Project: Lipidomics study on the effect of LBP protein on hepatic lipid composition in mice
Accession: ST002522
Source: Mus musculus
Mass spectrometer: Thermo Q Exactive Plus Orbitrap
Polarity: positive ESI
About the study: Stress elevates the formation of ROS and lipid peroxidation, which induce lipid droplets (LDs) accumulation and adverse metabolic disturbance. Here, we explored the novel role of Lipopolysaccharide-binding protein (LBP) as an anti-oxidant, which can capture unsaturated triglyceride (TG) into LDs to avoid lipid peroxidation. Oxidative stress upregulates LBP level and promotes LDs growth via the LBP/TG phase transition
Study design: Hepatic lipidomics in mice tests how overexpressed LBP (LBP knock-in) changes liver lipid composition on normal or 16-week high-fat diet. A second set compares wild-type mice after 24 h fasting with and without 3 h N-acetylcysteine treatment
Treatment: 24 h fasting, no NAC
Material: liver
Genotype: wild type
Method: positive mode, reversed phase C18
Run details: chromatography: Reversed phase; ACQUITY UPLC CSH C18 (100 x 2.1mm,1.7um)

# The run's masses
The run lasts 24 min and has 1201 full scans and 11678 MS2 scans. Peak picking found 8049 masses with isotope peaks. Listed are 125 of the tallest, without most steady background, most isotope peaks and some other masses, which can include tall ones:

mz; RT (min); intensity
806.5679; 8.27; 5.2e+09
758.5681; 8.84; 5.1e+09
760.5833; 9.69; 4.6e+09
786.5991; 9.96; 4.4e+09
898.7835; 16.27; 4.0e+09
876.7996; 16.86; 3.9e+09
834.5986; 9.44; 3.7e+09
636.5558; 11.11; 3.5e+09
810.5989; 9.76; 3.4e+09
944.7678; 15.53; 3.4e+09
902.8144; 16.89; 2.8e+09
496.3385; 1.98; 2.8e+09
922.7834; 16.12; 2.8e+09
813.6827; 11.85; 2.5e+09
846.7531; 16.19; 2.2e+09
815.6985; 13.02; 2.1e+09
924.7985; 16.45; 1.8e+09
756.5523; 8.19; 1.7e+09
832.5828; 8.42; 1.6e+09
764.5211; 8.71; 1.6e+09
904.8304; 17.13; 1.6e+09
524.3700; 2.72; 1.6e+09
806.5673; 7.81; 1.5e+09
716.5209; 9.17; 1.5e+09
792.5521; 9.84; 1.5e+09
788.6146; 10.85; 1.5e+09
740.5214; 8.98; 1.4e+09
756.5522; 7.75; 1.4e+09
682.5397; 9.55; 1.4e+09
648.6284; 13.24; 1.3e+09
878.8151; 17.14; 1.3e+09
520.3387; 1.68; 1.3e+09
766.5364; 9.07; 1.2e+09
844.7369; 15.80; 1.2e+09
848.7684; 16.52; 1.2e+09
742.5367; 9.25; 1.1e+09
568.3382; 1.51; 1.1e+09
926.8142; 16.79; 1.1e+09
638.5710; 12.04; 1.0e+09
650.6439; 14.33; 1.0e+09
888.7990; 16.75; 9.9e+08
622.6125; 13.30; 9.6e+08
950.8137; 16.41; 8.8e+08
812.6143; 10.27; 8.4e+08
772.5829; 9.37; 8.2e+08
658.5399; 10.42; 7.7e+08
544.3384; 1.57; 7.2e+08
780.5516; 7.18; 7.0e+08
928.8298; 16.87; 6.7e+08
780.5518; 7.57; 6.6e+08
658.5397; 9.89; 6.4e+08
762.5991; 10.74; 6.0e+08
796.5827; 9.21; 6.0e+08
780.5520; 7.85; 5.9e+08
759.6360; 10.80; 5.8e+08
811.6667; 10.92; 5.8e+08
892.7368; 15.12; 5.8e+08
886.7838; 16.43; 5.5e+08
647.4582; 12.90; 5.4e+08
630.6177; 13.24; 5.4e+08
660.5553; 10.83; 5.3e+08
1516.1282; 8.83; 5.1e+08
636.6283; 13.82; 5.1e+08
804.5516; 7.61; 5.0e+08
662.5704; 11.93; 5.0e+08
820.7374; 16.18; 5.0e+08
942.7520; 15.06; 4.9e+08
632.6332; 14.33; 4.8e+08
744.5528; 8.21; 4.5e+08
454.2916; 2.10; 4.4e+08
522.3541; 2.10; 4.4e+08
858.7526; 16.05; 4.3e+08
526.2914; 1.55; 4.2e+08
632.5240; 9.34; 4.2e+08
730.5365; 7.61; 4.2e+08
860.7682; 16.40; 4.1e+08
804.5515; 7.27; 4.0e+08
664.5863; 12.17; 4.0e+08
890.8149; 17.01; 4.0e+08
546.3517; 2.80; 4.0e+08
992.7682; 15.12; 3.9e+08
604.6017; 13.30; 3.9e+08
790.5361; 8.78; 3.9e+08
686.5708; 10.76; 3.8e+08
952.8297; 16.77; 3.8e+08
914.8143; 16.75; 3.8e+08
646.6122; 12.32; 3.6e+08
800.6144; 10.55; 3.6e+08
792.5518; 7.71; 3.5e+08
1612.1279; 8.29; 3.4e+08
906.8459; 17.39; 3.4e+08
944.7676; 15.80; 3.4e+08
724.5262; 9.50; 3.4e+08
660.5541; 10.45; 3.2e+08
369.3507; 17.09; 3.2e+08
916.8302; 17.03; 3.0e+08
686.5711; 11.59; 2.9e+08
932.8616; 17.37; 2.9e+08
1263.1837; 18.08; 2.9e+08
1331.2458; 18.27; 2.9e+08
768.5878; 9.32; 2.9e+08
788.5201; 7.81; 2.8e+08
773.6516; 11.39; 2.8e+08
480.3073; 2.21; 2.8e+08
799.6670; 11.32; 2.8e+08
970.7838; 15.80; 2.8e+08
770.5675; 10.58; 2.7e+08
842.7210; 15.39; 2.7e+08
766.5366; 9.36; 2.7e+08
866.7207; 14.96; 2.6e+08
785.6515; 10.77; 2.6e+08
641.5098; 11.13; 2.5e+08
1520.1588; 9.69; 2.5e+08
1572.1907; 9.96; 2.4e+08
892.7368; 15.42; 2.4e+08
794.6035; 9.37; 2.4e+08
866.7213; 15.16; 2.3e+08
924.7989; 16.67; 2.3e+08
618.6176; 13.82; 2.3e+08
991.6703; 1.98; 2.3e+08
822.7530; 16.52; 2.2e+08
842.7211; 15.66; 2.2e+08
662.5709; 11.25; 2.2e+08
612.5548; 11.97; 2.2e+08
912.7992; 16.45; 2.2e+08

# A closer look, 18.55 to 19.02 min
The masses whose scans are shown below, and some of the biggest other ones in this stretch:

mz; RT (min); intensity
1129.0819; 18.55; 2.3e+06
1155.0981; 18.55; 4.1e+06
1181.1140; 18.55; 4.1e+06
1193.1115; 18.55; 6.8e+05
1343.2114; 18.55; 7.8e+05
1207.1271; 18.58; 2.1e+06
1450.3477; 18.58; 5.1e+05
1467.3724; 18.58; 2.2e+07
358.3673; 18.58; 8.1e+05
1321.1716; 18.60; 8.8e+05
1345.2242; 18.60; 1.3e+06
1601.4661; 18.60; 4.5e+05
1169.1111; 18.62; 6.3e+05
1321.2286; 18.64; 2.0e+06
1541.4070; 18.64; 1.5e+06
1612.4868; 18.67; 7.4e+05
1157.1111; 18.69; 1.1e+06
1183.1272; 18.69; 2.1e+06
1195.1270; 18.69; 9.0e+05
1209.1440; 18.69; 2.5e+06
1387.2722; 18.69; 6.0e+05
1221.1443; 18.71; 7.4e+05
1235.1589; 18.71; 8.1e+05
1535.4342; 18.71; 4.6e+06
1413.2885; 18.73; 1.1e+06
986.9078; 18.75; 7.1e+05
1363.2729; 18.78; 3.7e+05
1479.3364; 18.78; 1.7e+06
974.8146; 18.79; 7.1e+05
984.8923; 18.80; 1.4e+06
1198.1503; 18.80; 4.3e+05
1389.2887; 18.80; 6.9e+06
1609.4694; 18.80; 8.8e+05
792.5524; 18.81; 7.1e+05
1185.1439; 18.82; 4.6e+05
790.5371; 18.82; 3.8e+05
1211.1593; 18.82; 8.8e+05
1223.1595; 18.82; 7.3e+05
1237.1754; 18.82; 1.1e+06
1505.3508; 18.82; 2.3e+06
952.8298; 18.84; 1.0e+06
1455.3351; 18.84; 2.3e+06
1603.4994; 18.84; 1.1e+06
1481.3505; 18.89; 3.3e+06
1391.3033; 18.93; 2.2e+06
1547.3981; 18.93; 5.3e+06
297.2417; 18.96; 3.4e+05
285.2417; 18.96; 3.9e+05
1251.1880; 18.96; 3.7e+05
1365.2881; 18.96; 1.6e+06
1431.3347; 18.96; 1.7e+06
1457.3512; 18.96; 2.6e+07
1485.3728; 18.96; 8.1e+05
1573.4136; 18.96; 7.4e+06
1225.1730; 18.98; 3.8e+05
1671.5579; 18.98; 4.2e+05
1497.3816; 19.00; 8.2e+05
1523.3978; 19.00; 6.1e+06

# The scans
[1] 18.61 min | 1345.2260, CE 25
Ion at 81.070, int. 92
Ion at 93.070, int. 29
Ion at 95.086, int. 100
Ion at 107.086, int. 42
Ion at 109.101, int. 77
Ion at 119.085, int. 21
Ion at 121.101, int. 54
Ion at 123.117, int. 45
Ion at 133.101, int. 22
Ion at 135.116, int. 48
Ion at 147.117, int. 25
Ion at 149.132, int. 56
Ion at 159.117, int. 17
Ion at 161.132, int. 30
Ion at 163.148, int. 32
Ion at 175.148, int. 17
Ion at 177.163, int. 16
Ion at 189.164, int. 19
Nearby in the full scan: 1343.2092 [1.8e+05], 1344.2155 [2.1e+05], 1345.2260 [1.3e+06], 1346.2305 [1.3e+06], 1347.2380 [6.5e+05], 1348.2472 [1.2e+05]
Low-mass fragments fit 163.148 C12H19+, 161.132 C12H17+, 159.117 C12H15+, 149.132 C11H17+, 147.117 C11H15+, 135.116 C10H15+, 133.101 C10H13+, 123.117 C9H15+, 121.101 C9H13+, 119.085 C9H11+, 109.101 C8H13+, 107.086 C8H11+, 95.086 C7H11+, 93.070 C7H9+, 81.070 C6H9+. Formula: undetermined. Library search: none.

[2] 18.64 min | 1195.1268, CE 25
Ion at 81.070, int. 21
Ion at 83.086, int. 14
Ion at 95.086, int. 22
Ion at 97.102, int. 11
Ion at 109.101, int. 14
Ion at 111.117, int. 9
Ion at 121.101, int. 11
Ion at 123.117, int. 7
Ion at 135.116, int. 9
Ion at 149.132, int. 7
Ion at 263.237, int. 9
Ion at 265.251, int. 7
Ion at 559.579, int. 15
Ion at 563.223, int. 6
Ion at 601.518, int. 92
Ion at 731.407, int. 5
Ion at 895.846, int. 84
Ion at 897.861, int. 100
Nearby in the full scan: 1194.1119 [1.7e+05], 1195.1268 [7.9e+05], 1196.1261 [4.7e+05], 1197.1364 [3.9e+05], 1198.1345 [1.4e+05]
Low-mass fragments fit 149.132 C11H17+, 123.117 C9H15+, 121.101 C9H13+, 111.117 C8H15+, 109.101 C8H13+, 97.102 C7H13+, 95.086 C7H11+, 83.086 C6H11+, 81.070 C6H9+. Formula: undetermined. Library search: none.

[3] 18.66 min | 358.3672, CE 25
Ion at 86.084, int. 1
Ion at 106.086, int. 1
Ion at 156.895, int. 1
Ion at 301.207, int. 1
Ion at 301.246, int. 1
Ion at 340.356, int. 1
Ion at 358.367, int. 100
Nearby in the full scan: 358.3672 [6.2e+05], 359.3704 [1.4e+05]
Ion formula C22H48NO2+; adduct and structure open. This scan alone may not settle the call.

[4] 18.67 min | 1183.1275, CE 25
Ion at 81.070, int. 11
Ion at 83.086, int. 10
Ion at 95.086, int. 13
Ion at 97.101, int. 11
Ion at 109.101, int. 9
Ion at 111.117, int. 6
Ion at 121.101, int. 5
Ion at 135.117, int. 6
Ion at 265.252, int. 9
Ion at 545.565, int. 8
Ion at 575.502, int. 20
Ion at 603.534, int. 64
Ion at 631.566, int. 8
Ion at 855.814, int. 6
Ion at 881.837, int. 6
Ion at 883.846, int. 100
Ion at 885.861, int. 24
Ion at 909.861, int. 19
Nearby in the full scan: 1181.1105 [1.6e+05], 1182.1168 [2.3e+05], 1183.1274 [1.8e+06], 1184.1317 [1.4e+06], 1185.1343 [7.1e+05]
Best ion formula, uncertain: C77H148NO6+.
Fragment ions: 81.070 = C6H9+ | 83.086 = C6H11+ | 95.086 = C7H11+ | 97.101 = C7H13+ | 109.101 = C8H13+ | 111.117 = C8H15+ | 121.101 = C9H13+ | 135.117 = C10H15+ | 881.837 = C59H109O4+ | 883.846 = C59H111O4+ | 885.861 = C59H113O4+

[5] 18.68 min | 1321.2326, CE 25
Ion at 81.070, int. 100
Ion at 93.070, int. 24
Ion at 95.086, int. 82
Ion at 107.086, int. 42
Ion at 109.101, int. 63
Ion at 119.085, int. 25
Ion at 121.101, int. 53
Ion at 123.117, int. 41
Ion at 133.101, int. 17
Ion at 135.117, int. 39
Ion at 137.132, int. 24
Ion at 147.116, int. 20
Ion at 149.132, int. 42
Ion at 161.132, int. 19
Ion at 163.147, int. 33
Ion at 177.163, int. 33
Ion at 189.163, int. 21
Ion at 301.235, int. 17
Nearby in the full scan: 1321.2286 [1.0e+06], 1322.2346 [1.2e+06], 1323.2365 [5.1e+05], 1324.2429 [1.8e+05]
Low-mass fragments fit 149.132 C11H17+, 147.116 C11H15+, 137.132 C10H17+, 135.117 C10H15+, 133.101 C10H13+, 123.117 C9H15+, 121.101 C9H13+, 119.085 C9H11+, 109.101 C8H13+, 107.086 C8H11+, 95.086 C7H11+, 93.070 C7H9+, 81.070 C6H9+. Formula: undetermined. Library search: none.

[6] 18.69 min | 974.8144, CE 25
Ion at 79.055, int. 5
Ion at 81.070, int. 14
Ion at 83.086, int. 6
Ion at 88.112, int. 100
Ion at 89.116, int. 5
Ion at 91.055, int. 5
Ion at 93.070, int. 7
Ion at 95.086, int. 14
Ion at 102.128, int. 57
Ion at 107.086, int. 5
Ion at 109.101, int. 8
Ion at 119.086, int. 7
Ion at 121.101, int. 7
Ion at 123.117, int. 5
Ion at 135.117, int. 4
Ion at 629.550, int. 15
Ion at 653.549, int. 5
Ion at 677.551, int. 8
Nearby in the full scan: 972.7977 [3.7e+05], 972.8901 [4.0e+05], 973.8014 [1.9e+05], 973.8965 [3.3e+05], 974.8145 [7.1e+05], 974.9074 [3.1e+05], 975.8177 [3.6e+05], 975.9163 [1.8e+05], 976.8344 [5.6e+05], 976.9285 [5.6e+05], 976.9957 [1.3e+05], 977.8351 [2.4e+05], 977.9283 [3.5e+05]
Best ion formula, uncertain: C61H109NNaO6+. This ion alone may not settle the call.
Fragment ions: 79.055 = C6H7+ | 81.070 = C6H9+ | 83.086 = C6H11+ | 88.112 = C5H14N+ | 91.055 = C7H7+ | 93.070 = C7H9+ | 95.086 = C7H11+ | 102.128 = C6H16N+ | 107.086 = C8H11+ | 109.101 = C8H13+ | 119.086 = C9H11+ | 121.101 = C9H13+ | 123.117 = C9H15+ | 135.117 = C10H15+

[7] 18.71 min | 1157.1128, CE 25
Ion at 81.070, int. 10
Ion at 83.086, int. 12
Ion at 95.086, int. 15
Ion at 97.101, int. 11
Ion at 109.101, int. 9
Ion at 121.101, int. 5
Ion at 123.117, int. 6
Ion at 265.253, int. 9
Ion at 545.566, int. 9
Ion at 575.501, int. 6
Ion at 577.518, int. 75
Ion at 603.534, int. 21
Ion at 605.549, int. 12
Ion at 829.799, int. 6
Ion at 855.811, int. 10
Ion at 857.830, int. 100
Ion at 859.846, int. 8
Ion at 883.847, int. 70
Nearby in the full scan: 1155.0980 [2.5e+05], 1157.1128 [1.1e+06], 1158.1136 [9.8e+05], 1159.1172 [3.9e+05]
Best ion formula, uncertain: C75H146NO6+.
Fragment ions: 81.070 = C6H9+ | 83.086 = C6H11+ | 95.086 = C7H11+ | 97.101 = C7H13+ | 109.101 = C8H13+ | 121.101 = C9H13+ | 123.117 = C9H15+ | 265.253 = C18H33O+ | 829.799 = C55H105O4+ | 857.830 = C57H109O4+ | 859.846 = C57H111O4+ | 883.847 = C59H111O4+

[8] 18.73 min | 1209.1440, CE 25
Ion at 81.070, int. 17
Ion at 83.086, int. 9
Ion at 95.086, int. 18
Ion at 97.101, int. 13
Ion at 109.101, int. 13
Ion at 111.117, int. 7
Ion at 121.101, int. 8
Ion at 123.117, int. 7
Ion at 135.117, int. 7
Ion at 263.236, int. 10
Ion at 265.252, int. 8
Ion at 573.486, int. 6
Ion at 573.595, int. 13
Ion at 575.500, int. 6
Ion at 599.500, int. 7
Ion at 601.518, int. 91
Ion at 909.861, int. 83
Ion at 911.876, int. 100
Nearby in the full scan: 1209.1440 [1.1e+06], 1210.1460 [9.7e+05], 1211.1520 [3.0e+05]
Low-mass fragments fit 135.117 C10H15+, 123.117 C9H15+, 121.101 C9H13+, 111.117 C8H15+, 109.101 C8H13+, 97.101 C7H13+, 95.086 C7H11+, 83.086 C6H11+, 81.070 C6H9+. Formula: undetermined. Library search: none.

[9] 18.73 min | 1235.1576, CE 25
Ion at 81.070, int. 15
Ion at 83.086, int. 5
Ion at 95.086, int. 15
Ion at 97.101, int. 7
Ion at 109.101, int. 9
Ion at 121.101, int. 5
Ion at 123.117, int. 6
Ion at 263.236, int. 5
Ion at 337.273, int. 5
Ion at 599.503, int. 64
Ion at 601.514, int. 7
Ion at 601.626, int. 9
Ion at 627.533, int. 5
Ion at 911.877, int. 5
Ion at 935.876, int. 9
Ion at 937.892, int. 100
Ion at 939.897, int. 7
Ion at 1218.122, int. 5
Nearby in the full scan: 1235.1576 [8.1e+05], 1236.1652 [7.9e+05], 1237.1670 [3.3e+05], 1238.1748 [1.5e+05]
Low-mass fragments fit 123.117 C9H15+, 109.101 C8H13+, 97.101 C7H13+, 95.086 C7H11+, 83.086 C6H11+, 81.070 C6H9+. Formula: undetermined. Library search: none.

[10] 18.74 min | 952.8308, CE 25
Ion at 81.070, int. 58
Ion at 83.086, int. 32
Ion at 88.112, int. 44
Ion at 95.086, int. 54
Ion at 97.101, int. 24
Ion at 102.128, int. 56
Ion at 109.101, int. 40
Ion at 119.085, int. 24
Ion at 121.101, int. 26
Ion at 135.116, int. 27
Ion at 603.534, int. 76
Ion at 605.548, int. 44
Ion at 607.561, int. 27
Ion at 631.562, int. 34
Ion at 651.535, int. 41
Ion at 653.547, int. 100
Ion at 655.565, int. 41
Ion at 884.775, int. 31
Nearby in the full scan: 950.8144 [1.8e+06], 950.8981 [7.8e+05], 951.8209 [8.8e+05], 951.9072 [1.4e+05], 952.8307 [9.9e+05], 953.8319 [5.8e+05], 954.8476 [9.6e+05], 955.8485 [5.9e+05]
Best ion formula, uncertain: C61H110NO6+. Class: Glycerolipids.
Fragment ions: 81.070 = C6H9+ | 83.086 = C6H11+ | 95.086 = C7H11+ | 97.101 = C7H13+ | 109.101 = C8H13+ | 119.085 = C9H11+ | 121.101 = C9H13+ | 135.116 = C10H15+ | 603.534 = C39H71O4+ | 651.535 = C43H71O4+ | 655.565 = C43H75O4+ | 884.775 = C56H102NO6+ (loss of C5H8)

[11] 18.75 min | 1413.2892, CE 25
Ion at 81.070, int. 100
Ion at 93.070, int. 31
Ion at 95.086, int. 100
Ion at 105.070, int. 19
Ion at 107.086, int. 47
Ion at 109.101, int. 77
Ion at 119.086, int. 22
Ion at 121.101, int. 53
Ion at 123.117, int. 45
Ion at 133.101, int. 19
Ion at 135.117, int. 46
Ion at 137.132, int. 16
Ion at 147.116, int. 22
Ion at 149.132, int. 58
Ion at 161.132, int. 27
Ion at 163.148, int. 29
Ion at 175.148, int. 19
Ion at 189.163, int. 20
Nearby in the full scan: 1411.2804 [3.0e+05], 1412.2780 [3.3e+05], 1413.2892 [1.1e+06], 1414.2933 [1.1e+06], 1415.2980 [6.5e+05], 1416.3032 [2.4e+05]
Low-mass fragments fit 163.148 C12H19+, 161.132 C12H17+, 149.132 C11H17+, 147.116 C11H15+, 137.132 C10H17+, 135.117 C10H15+, 133.101 C10H13+, 123.117 C9H15+, 121.101 C9H13+, 119.086 C9H11+, 109.101 C8H13+, 107.086 C8H11+, 105.070 C8H9+, 95.086 C7H11+, 93.070 C7H9+, 81.070 C6H9+. Formula: undetermined. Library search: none.

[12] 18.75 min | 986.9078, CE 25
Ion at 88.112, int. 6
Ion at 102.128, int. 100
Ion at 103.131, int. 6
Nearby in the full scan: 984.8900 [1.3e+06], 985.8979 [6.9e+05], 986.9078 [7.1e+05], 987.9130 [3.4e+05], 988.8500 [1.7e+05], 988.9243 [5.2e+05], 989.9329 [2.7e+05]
Best ion formula, uncertain: C63H120NO6+. Class: Glycerolipids. This scan alone may not settle the call.

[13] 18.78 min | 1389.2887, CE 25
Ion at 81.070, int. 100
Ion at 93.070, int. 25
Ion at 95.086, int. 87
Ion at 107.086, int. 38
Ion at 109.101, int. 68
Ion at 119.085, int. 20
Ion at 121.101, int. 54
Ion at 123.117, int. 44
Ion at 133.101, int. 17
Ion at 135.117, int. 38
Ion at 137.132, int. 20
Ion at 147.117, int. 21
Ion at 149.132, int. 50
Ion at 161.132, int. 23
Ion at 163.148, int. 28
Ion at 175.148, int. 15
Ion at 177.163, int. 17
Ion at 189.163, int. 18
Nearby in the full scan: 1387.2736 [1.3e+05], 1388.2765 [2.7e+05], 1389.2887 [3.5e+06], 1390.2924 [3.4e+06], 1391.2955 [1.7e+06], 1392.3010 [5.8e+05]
Low-mass fragments fit 163.148 C12H19+, 161.132 C12H17+, 149.132 C11H17+, 147.117 C11H15+, 137.132 C10H17+, 135.117 C10H15+, 133.101 C10H13+, 123.117 C9H15+, 121.101 C9H13+, 119.085 C9H11+, 109.101 C8H13+, 107.086 C8H11+, 95.086 C7H11+, 93.070 C7H9+, 81.070 C6H9+. Formula: undetermined. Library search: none.

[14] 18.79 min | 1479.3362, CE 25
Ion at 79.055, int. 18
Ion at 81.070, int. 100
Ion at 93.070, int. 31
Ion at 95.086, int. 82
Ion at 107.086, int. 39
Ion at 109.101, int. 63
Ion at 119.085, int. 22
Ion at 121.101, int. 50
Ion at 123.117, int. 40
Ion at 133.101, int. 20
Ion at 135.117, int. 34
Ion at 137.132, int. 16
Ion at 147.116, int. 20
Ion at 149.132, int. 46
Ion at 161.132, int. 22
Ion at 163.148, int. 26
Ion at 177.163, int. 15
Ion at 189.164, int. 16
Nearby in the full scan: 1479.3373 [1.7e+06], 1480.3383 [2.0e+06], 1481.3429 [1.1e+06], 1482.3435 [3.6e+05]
Low-mass fragments fit 163.148 C12H19+, 161.132 C12H17+, 149.132 C11H17+, 147.116 C11H15+, 137.132 C10H17+, 135.117 C10H15+, 133.101 C10H13+, 123.117 C9H15+, 121.101 C9H13+, 119.085 C9H11+, 109.101 C8H13+, 107.086 C8H11+, 95.086 C7H11+, 93.070 C7H9+, 81.070 C6H9+, 79.055 C6H7+. Formula: undetermined. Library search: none.

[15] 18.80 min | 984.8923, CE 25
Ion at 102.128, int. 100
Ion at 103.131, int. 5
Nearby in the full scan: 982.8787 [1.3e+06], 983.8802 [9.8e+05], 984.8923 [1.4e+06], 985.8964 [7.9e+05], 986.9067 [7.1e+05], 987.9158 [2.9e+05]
Best ion formula, uncertain: C63H118NO6+.

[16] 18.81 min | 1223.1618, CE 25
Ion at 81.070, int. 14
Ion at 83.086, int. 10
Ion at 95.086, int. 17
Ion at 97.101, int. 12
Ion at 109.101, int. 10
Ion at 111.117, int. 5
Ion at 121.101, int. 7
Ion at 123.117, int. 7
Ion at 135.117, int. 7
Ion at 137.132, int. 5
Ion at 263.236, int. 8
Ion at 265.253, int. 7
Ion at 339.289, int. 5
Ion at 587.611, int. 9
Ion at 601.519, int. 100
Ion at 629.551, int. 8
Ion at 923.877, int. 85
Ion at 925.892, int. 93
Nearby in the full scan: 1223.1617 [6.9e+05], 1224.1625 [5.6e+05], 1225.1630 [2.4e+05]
Low-mass fragments fit 135.117 C10H15+, 123.117 C9H15+, 121.101 C9H13+, 111.117 C8H15+, 109.101 C8H13+, 97.101 C7H13+, 95.086 C7H11+, 83.086 C6H11+, 81.070 C6H9+. Formula: undetermined. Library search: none.

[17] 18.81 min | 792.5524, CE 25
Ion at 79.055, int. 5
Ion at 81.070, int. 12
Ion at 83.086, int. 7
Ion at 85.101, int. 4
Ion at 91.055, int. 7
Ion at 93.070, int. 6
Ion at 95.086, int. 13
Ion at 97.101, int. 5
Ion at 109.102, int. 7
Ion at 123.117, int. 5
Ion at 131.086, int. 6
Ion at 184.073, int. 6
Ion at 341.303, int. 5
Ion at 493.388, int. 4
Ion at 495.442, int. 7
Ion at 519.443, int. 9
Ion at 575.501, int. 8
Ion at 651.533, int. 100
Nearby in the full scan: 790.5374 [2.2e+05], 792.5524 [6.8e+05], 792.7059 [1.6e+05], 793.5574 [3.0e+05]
Ion formula C45H79NO8P+; adduct and structure open.

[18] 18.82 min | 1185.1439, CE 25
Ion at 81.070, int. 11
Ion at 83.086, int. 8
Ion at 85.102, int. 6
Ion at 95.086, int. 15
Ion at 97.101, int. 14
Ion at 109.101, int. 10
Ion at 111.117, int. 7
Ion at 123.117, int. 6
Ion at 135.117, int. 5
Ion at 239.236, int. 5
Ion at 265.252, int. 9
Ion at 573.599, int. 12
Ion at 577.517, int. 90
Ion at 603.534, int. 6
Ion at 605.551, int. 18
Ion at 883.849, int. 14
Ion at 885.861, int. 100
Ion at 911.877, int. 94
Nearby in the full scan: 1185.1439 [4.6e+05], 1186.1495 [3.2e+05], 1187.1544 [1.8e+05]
Best ion formula, uncertain: C77H150NO6+.
Fragment ions: 81.070 = C6H9+ | 83.086 = C6H11+ | 85.102 = C6H13+ | 95.086 = C7H11+ | 97.101 = C7H13+ | 109.101 = C8H13+ | 111.117 = C8H15+ | 123.117 = C9H15+ | 135.117 = C10H15+ | 239.236 = C16H31O+ | 265.252 = C18H33O+ | 883.849 = C59H111O4+ | 885.861 = C59H113O4+ | 911.877 = C61H115O4+

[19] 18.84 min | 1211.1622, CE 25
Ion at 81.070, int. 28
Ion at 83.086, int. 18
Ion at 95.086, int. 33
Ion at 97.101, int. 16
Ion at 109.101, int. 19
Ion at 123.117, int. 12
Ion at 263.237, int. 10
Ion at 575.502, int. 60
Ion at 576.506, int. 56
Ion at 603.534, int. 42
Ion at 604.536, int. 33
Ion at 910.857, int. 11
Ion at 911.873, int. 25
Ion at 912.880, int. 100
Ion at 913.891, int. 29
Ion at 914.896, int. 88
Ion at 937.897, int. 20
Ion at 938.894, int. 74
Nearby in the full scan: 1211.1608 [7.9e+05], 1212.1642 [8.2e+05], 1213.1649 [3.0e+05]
Low-mass fragments fit 123.117 C9H15+, 109.101 C8H13+, 97.101 C7H13+, 95.086 C7H11+, 83.086 C6H11+, 81.070 C6H9+. Formula: undetermined. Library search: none.

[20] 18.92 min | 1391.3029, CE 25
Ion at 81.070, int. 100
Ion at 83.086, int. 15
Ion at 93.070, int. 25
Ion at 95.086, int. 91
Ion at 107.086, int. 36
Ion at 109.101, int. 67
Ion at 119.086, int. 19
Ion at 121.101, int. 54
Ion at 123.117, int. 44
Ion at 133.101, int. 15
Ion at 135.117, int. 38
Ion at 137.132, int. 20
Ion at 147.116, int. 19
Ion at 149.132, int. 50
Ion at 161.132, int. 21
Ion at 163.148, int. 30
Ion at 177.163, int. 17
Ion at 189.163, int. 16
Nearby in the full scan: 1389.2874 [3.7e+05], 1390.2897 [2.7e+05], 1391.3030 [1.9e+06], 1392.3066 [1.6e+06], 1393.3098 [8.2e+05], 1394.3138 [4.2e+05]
Low-mass fragments fit 163.148 C12H19+, 161.132 C12H17+, 149.132 C11H17+, 147.116 C11H15+, 137.132 C10H17+, 135.117 C10H15+, 133.101 C10H13+, 123.117 C9H15+, 121.101 C9H13+, 119.086 C9H11+, 109.101 C8H13+, 107.086 C8H11+, 95.086 C7H11+, 93.070 C7H9+, 83.086 C6H11+, 81.070 C6H9+. Formula: undetermined. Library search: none.

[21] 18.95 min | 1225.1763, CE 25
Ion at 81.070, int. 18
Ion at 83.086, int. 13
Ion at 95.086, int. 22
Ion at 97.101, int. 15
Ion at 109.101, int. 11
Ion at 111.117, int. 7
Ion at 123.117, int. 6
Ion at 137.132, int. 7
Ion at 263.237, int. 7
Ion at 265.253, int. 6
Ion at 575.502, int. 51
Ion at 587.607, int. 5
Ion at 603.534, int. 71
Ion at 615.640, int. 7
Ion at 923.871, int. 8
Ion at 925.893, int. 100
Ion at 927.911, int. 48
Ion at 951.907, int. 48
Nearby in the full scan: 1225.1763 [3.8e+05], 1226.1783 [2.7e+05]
Low-mass fragments fit 137.132 C10H17+, 123.117 C9H15+, 111.117 C8H15+, 109.101 C8H13+, 97.101 C7H13+, 95.086 C7H11+, 83.086 C6H11+, 81.070 C6H9+. Formula: undetermined. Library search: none.

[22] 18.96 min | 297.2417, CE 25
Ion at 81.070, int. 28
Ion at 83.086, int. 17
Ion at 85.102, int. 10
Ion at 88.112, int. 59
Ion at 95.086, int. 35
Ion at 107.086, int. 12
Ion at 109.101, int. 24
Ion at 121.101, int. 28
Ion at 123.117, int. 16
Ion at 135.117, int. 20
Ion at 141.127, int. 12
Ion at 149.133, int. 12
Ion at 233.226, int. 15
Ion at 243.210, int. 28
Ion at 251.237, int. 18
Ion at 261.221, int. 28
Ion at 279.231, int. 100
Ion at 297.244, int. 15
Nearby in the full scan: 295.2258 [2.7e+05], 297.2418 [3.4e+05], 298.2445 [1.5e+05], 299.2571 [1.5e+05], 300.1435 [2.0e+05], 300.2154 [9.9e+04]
Ion formula C18H33O3+; adduct and structure open.
Fragment ions: 81.070 = C6H9+ | 83.086 = C6H11+ | 85.102 = C6H13+ | 95.086 = C7H11+ | 107.086 = C8H11+ | 109.101 = C8H13+ | 121.101 = C9H13+ | 123.117 = C9H15+ | 135.117 = C10H15+ | 141.127 = C9H17O+ | 149.133 = C11H17+ | 251.237 = C17H31O+ (loss of CH2O2) | 261.221 = C18H29O+ (loss of 2 H2O) | 279.231 = C18H31O2+ (loss of H2O) | 297.244 = C18H33O3+ (precursor)

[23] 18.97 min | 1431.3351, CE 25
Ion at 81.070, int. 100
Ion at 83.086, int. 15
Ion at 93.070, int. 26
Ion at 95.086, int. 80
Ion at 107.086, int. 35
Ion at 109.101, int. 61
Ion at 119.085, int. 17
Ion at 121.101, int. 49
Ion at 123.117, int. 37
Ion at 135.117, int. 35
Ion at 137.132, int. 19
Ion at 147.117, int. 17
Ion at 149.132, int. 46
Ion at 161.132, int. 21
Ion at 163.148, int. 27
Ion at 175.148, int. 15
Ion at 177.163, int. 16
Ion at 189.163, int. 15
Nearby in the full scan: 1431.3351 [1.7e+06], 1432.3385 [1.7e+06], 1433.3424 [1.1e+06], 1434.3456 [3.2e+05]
Low-mass fragments fit 163.148 C12H19+, 161.132 C12H17+, 149.132 C11H17+, 147.117 C11H15+, 137.132 C10H17+, 135.117 C10H15+, 123.117 C9H15+, 121.101 C9H13+, 119.085 C9H11+, 109.101 C8H13+, 107.086 C8H11+, 95.086 C7H11+, 93.070 C7H9+, 83.086 C6H11+, 81.070 C6H9+. Formula: undetermined. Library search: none.

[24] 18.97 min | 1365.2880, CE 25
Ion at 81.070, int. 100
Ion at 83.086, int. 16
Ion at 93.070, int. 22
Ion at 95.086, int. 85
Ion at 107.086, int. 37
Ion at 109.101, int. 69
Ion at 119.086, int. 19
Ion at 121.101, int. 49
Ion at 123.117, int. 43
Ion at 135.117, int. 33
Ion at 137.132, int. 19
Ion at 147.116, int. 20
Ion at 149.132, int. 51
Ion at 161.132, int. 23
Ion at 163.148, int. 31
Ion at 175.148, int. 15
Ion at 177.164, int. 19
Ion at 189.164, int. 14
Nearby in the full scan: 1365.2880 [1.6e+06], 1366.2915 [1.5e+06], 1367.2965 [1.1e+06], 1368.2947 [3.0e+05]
Low-mass fragments fit 163.148 C12H19+, 161.132 C12H17+, 149.132 C11H17+, 147.116 C11H15+, 137.132 C10H17+, 135.117 C10H15+, 123.117 C9H15+, 121.101 C9H13+, 119.086 C9H11+, 109.101 C8H13+, 107.086 C8H11+, 95.086 C7H11+, 93.070 C7H9+, 83.086 C6H11+, 81.070 C6H9+. Formula: undetermined. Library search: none.

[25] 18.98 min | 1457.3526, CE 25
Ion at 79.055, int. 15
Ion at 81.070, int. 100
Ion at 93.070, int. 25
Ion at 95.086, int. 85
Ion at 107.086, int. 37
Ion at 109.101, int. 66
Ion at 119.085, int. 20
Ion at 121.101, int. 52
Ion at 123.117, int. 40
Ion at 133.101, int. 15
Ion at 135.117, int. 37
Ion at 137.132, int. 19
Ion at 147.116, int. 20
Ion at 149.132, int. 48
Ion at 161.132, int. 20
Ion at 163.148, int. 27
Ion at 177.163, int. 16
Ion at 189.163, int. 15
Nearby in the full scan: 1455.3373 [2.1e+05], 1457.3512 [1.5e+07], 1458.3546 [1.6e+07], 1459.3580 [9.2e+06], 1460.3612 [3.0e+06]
Low-mass fragments fit 163.148 C12H19+, 161.132 C12H17+, 149.132 C11H17+, 147.116 C11H15+, 137.132 C10H17+, 135.117 C10H15+, 133.101 C10H13+, 123.117 C9H15+, 121.101 C9H13+, 119.085 C9H11+, 109.101 C8H13+, 107.086 C8H11+, 95.086 C7H11+, 93.070 C7H9+, 81.070 C6H9+, 79.055 C6H7+. Formula: undetermined. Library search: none.

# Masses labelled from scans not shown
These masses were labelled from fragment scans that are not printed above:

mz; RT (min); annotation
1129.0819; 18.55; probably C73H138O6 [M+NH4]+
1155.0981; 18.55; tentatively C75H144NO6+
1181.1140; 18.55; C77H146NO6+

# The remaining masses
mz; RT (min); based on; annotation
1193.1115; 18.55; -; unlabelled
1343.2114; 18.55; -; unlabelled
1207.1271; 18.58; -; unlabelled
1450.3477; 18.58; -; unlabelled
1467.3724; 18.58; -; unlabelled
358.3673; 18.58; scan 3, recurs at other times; probably C22H48NO2+ (perhaps background, or a peak's tail)
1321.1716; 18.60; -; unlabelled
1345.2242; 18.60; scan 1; unlabelled
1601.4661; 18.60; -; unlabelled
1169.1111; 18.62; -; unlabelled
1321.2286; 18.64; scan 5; unlabelled
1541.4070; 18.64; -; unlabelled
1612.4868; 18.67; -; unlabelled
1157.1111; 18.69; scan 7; tentatively C75H146NO6+
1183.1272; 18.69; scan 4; tentatively C77H148NO6+
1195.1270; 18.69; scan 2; unlabelled
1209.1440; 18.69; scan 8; unlabelled
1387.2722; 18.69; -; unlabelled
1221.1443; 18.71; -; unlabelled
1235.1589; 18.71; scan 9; unlabelled
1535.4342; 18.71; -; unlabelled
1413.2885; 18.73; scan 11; unlabelled
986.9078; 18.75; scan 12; tentatively C63H120NO6+
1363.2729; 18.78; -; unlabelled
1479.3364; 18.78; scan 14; unlabelled
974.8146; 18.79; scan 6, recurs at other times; tentatively C61H109NNaO6+ (perhaps background, or a peak's tail)
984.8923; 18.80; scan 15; tentatively C63H118NO6+
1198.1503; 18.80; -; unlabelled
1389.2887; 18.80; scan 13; unlabelled
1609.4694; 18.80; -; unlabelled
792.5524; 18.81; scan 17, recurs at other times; probably C45H79NO8P+ (perhaps background, or a peak's tail)
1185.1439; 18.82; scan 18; tentatively C77H150NO6+
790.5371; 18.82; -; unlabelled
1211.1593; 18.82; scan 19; unlabelled
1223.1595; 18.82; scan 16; unlabelled
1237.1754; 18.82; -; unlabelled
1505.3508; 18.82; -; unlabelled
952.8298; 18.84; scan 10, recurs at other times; tentatively C61H110NO6+ (perhaps background, or a peak's tail)
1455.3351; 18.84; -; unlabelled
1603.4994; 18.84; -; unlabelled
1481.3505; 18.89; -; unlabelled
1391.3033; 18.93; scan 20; unlabelled
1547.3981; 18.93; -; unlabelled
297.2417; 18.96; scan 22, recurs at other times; C18H33O3+ (perhaps background, or a peak's tail)
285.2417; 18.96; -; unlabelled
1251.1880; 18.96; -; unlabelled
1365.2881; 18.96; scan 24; unlabelled
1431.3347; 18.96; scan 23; unlabelled
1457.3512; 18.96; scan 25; unlabelled
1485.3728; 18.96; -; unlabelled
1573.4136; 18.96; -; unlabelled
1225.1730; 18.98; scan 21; unlabelled
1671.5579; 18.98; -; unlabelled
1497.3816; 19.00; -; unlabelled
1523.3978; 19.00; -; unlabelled